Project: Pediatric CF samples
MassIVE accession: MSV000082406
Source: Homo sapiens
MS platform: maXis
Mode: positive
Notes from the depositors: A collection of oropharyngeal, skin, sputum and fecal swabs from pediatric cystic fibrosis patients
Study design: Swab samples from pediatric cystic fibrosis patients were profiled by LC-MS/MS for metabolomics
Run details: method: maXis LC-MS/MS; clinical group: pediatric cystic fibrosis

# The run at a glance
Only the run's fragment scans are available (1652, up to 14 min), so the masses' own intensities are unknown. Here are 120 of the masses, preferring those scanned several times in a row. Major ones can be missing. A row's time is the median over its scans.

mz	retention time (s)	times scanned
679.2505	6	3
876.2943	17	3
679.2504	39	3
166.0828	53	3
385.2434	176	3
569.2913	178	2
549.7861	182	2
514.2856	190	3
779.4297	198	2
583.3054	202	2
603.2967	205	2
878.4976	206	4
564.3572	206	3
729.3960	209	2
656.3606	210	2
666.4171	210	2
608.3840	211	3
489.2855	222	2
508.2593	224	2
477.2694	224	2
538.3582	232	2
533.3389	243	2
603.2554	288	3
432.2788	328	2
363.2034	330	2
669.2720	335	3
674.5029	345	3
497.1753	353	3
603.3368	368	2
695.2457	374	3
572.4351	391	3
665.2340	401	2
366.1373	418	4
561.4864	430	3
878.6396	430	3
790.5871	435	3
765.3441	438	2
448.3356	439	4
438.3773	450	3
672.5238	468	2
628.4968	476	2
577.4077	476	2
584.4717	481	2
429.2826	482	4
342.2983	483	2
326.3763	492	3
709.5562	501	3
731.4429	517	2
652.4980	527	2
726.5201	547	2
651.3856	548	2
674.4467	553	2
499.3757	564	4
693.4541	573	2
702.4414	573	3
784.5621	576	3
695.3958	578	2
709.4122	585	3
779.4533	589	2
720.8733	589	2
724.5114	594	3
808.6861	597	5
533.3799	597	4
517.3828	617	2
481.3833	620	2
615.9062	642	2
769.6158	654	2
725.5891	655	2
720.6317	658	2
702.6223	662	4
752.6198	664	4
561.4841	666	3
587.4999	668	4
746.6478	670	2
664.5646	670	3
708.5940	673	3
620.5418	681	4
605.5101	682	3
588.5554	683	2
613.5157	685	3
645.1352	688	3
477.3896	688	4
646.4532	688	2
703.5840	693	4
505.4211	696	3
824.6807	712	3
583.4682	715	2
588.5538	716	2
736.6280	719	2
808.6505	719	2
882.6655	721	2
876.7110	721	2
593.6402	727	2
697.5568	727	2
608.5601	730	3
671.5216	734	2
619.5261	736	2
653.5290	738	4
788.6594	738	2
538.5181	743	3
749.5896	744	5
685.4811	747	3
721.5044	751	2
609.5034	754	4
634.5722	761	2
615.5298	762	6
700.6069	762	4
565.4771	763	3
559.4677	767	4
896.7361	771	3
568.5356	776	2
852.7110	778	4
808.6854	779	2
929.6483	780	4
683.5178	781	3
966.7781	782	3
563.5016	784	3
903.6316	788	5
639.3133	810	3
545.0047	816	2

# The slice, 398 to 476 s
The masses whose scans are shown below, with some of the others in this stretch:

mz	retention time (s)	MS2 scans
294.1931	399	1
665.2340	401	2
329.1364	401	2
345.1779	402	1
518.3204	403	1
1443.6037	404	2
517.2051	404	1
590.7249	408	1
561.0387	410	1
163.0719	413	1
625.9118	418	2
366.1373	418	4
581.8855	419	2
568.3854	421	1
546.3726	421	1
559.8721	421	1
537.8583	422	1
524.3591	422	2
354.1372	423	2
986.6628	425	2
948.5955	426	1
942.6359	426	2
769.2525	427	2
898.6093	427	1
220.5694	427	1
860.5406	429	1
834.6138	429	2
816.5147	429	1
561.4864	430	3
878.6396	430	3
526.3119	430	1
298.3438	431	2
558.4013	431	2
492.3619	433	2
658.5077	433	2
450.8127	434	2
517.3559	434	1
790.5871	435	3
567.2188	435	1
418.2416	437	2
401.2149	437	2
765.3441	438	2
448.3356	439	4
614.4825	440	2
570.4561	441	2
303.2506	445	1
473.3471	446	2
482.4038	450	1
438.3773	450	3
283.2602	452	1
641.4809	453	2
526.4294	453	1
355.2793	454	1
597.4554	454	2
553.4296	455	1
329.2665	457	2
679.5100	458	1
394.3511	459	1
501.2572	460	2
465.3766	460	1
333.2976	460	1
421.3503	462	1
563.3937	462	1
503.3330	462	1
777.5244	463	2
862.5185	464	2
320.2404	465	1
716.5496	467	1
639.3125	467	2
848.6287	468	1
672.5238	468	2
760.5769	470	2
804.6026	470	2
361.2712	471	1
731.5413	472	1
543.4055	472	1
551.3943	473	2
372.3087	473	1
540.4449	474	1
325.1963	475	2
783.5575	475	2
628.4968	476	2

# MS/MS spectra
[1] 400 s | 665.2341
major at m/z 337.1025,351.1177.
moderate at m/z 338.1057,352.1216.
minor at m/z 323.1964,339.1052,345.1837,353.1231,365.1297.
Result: Candidate ion formulas, none certain: C32H42O13P+, score 0.29; C37H38NaO10+, score 0.18. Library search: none.

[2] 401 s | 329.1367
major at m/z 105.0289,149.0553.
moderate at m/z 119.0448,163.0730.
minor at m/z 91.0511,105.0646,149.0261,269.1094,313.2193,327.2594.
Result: Composition C19H21O5+; not identified further. A better scan would help confirm this. Some main peaks are unassigned, so the spectrum may be mixed.

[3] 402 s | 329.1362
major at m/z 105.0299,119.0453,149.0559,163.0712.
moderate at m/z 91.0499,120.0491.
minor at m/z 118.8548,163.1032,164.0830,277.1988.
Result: Composition C19H21O5+; not identified further. A better scan would help confirm this. Some main peaks are unassigned, so the spectrum may be mixed.

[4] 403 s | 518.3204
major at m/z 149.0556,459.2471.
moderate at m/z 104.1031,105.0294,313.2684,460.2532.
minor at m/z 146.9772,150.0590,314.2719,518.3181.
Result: Composition C24H50NNaO7P+; not identified further. Some main peaks are unassigned, so the spectrum may be mixed.

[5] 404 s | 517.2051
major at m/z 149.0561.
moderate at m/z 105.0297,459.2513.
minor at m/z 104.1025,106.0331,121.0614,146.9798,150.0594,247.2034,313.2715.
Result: Tentative composition C27H33O10+. A better scan would help confirm this. Some main peaks are unassigned, so the spectrum may be mixed.

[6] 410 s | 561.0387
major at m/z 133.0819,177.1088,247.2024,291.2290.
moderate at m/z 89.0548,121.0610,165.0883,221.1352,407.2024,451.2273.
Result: No confident formula. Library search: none.

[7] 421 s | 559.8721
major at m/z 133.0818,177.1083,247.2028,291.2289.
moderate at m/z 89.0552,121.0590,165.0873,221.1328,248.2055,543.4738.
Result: No confident formula. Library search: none.

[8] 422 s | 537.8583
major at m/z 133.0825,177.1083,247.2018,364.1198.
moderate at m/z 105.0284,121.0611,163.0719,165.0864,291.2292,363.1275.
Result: No confident formula. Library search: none.

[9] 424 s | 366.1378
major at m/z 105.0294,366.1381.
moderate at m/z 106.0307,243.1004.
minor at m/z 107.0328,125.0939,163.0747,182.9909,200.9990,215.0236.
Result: Tentative composition C14H24NO10+. Possibly formed in the source.

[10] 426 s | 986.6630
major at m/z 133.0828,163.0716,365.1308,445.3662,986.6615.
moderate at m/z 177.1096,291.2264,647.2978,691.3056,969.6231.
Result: Tentative composition C49H96NO18+. A better scan would help confirm this.

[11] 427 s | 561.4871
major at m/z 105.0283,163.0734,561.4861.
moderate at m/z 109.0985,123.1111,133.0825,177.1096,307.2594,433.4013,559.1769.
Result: Tentative composition C36H65O4+. A better scan would help confirm this.

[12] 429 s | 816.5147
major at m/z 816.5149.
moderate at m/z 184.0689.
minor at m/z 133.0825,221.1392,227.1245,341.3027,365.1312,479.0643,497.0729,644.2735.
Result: Tentative composition C46H75NO9P+.

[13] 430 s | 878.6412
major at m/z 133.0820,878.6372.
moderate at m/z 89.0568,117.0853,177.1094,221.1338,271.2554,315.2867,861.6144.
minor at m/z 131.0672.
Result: Tentative composition C43H92NO16+. A better scan would help confirm this.

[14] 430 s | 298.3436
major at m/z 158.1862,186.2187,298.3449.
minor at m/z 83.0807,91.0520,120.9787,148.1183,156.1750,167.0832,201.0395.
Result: No confident formula. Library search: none.

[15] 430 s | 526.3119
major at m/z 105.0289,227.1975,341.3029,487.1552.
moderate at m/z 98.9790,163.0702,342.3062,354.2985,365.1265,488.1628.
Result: Probably LPS 18:0, C24H48NO9P, as [M+H]+. Some main peaks are unassigned, so the spectrum may be mixed.

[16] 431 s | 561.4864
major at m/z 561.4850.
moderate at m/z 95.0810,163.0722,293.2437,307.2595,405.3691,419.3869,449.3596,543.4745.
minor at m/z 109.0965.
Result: Tentative composition C36H65O4+.

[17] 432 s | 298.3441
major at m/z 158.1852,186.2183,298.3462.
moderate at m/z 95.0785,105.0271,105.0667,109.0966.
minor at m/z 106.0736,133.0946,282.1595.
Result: Composition C20H44N+; not identified further. A better scan would help confirm this. Some main peaks are unassigned, so the spectrum may be mixed.

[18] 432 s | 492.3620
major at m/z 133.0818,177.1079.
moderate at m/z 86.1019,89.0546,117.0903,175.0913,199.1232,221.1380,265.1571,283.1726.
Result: No confident formula. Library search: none.

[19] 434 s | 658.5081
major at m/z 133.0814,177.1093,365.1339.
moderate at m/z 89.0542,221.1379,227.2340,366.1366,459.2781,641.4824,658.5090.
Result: Likely formula C33H68O11 ([M+NH4]+, ion C33H72NO11+). Some main peaks are unassigned, so the spectrum may be mixed.

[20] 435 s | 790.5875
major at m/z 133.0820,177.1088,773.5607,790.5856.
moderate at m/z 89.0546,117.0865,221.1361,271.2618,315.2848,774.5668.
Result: Tentative composition C39H84NO14+. A better scan would help confirm this. Some main peaks are unassigned, so the spectrum may be mixed.

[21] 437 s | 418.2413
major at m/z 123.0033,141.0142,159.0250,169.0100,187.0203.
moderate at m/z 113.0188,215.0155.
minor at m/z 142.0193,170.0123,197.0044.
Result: Tentative composition C20H36NO8+. A better scan would help confirm this. Some main peaks are unassigned, so the spectrum may be mixed.

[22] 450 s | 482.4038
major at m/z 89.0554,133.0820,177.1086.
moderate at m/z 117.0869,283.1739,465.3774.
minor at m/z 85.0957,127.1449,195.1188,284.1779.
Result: Composition C25H56NO7+; not identified further. A better scan would help confirm this. Some main peaks are unassigned, so the spectrum may be mixed.

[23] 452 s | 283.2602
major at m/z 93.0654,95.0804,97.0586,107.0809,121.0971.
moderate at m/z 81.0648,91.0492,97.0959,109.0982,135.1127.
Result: No confident formula. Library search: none.

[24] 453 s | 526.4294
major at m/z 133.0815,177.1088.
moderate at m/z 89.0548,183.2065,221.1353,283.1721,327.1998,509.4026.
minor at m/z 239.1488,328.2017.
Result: Tentative composition C27H60NO8+. A better scan would help confirm this. Some main peaks are unassigned, so the spectrum may be mixed.

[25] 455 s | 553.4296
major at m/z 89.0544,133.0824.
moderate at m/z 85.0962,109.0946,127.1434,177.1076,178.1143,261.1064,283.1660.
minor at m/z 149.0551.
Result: Tentative composition C29H61O9+. A better scan would help confirm this. Some main peaks are unassigned, so the spectrum may be mixed.

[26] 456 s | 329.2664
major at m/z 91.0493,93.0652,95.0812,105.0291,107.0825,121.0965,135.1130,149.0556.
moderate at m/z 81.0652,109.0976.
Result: Fragments with one fitting formula: 121.0965 C4H13N2O2+. No confident formula. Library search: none.

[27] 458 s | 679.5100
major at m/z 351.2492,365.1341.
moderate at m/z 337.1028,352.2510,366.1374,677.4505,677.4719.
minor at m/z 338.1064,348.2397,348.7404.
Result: Tentative composition C38H72NaO8+.

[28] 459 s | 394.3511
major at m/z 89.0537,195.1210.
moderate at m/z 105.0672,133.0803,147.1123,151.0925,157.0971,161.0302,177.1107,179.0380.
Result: Likely formula C21H44O5 ([M+NH4]+, ion C21H48NO5+). Some main peaks are unassigned, so the spectrum may be mixed.

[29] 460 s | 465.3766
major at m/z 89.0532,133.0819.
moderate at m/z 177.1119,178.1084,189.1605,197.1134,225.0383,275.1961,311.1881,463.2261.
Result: Tentative composition C25H53O7+. Some main peaks are unassigned, so the spectrum may be mixed.

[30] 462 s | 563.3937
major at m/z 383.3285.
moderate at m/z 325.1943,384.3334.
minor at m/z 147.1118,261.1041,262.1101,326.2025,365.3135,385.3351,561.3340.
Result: Likely formula C33H54O7 ([M+H]+, ion C33H55O7+). (p = 0.92). Likely class: Steroids and steroid derivatives.
Assigned peaks: 383.3285: C27H43O+

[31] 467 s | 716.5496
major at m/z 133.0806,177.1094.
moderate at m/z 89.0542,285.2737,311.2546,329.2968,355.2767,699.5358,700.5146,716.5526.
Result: Tentative composition C36H78NO12+. A better scan would help confirm this. Some main peaks are unassigned, so the spectrum may be mixed.

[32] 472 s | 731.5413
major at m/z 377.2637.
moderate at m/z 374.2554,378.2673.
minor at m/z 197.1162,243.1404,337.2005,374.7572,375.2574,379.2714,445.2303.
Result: Composition C42H76NaO8+; not identified further. (p = 0.99).
Assigned peaks: 377.2637: C21H38NaO4+

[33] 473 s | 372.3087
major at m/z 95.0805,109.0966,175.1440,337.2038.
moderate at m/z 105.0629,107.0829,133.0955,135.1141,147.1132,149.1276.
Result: Composition C21H42NO4+; not identified further. Some main peaks are unassigned, so the spectrum may be mixed.

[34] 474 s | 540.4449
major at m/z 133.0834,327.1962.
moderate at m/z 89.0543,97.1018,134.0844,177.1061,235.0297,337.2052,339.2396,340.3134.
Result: Likely formula C28H58O8 ([M+NH4]+, ion C28H62NO8+). Some main peaks are unassigned, so the spectrum may be mixed.

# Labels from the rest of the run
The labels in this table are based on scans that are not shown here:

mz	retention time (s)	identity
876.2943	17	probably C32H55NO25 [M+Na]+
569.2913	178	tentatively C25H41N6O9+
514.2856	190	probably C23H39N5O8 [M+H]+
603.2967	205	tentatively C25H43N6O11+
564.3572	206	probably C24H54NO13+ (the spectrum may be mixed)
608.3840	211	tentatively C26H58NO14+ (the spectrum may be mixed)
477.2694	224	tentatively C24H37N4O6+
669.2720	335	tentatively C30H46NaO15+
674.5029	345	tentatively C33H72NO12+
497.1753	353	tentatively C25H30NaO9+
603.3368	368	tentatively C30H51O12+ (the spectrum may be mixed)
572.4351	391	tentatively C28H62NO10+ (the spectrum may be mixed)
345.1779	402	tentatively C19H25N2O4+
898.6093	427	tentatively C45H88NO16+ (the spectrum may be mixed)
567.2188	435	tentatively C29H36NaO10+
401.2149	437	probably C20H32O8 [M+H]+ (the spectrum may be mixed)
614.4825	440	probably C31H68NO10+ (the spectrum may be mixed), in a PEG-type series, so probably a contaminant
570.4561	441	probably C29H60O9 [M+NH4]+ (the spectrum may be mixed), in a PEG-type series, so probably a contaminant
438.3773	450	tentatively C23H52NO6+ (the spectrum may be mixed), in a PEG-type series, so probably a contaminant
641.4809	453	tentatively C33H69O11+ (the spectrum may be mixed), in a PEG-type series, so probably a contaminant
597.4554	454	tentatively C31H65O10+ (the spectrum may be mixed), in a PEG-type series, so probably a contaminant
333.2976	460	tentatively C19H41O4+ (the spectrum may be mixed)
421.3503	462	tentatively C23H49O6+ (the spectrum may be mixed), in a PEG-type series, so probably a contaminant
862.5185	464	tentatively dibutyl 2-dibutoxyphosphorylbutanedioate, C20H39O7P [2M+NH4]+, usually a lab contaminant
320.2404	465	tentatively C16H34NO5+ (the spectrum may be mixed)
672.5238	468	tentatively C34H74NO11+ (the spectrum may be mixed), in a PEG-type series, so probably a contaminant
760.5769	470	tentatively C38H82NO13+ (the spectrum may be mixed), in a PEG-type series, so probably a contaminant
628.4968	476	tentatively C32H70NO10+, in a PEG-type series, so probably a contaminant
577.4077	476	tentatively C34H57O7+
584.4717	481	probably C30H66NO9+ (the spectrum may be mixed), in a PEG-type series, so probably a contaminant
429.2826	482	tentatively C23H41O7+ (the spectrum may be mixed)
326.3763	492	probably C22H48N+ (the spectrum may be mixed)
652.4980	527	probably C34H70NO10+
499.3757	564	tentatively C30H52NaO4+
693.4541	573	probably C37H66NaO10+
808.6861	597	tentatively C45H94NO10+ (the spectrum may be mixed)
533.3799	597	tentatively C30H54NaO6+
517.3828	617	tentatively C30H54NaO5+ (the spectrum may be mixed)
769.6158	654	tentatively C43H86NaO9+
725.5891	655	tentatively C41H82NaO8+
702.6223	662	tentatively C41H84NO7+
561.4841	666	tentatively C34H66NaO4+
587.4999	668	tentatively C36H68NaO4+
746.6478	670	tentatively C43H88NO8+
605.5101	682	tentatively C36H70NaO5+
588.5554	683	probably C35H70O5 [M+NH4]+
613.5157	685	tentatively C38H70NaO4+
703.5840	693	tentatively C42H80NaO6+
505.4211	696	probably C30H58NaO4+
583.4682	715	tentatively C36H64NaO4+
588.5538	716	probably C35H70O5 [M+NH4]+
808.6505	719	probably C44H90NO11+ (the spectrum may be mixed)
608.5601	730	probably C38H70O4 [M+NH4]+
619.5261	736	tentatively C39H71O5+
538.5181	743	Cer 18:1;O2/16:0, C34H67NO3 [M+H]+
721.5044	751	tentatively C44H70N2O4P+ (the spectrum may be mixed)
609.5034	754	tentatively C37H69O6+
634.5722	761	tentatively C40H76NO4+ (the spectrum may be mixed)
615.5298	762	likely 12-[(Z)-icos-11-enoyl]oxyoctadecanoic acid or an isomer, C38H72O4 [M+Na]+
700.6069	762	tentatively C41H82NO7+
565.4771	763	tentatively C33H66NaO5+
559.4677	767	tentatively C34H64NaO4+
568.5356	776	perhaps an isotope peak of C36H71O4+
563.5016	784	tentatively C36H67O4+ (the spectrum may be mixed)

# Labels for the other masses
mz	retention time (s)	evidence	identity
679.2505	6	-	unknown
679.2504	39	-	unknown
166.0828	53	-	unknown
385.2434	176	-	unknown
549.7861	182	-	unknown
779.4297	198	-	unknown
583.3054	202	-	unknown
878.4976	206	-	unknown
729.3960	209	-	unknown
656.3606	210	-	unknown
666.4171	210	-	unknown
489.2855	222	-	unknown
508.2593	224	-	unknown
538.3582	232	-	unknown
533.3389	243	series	probably an ethoxylated polymer, in a series with steps of C2H4O
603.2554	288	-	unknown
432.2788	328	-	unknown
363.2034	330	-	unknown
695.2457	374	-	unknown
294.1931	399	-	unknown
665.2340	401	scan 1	unknown
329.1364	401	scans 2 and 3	probably C19H21O5+ (the spectrum may be mixed)
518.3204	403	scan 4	probably C24H50NNaO7P+ (the spectrum may be mixed)
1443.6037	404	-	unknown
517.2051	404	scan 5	tentatively C27H33O10+ (the spectrum may be mixed)
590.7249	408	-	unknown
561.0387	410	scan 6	unknown
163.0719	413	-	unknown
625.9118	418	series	probably an ethoxylated polymer, in a series with steps of C2H4O
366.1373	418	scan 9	tentatively C14H24NO10+
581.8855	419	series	probably an ethoxylated polymer, in a series with steps of C2H4O
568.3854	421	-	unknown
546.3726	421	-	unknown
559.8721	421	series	probably an ethoxylated polymer, in a series with steps of C2H4O
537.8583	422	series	probably an ethoxylated polymer, in a series with steps of C2H4O
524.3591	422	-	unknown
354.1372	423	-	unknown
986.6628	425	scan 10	tentatively C49H96NO18+
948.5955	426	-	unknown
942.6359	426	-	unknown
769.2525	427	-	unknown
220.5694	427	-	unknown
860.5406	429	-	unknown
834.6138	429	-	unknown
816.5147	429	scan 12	tentatively C46H75NO9P+
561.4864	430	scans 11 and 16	tentatively C36H65O4+
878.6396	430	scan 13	tentatively C43H92NO16+
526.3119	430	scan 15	likely LPS 18:0, C24H48NO9P [M+H]+ (the spectrum may be mixed)
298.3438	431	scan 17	probably C20H44N+ (the spectrum may be mixed)
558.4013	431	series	probably an ethoxylated polymer, in a series with steps of C2H4O
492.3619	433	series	probably an ethoxylated polymer, in a series with steps of C2H4O
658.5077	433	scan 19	probably C33H68O11 [M+NH4]+ (the spectrum may be mixed), in a PEG-type series, so probably a contaminant
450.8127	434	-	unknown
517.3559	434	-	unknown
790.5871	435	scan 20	tentatively C39H84NO14+ (the spectrum may be mixed)
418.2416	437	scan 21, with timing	probably [M+NH4]+ of the molecule that gives 401.2149 (C20H32O8)
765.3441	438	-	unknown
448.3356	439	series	probably an ethoxylated polymer, in a series with steps of C2H4O
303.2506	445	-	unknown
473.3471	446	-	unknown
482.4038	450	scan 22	probably C25H56NO7+ (the spectrum may be mixed), in a PEG-type series, so probably a contaminant
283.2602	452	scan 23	unknown
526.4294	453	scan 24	tentatively C27H60NO8+ (the spectrum may be mixed), in a PEG-type series, so probably a contaminant
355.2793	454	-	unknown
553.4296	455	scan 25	tentatively C29H61O9+ (the spectrum may be mixed), in a PEG-type series, so probably a contaminant
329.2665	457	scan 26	unknown
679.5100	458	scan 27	tentatively C38H72NaO8+
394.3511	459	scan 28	probably C21H44O5 [M+NH4]+ (the spectrum may be mixed), in a PEG-type series, so probably a contaminant
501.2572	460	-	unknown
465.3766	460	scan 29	tentatively C25H53O7+ (the spectrum may be mixed), in a PEG-type series, so probably a contaminant
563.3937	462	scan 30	probably C33H54O7 [M+H]+
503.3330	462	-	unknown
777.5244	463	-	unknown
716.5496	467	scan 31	tentatively C36H78NO12+ (the spectrum may be mixed), in a PEG-type series, so probably a contaminant
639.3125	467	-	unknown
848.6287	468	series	probably an ethoxylated polymer, in a series with steps of C2H4O
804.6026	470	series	probably an ethoxylated polymer, in a series with steps of C2H4O
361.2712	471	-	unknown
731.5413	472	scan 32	C42H76NaO8+
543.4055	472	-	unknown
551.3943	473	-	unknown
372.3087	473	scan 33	probably C21H42NO4+ (the spectrum may be mixed)
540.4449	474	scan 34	probably C28H58O8 [M+NH4]+ (the spectrum may be mixed), in a PEG-type series, so probably a contaminant
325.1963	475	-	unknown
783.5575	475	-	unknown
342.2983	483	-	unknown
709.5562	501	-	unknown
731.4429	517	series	probably an ethoxylated polymer, in a series with steps of C2H4O
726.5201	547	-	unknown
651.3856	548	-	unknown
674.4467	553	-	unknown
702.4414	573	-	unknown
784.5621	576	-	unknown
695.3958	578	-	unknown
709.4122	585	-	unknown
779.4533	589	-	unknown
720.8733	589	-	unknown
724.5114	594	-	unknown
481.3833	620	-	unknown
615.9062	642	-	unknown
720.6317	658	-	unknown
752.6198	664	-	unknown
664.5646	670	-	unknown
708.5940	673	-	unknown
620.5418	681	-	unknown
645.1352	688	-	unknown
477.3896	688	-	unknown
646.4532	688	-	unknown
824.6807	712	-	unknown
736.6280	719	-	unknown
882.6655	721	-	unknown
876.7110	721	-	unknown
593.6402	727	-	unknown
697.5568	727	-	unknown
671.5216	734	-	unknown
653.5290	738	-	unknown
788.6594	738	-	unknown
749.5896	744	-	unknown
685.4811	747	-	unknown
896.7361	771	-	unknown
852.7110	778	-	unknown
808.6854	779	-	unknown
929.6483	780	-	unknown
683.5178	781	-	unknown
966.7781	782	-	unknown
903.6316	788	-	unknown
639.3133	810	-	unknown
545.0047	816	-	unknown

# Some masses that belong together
- At 437 s, 2 masses probably come from one molecule, C20H32O8: 401.2149 [M+H]+ and 418.2416 [M+NH4]+.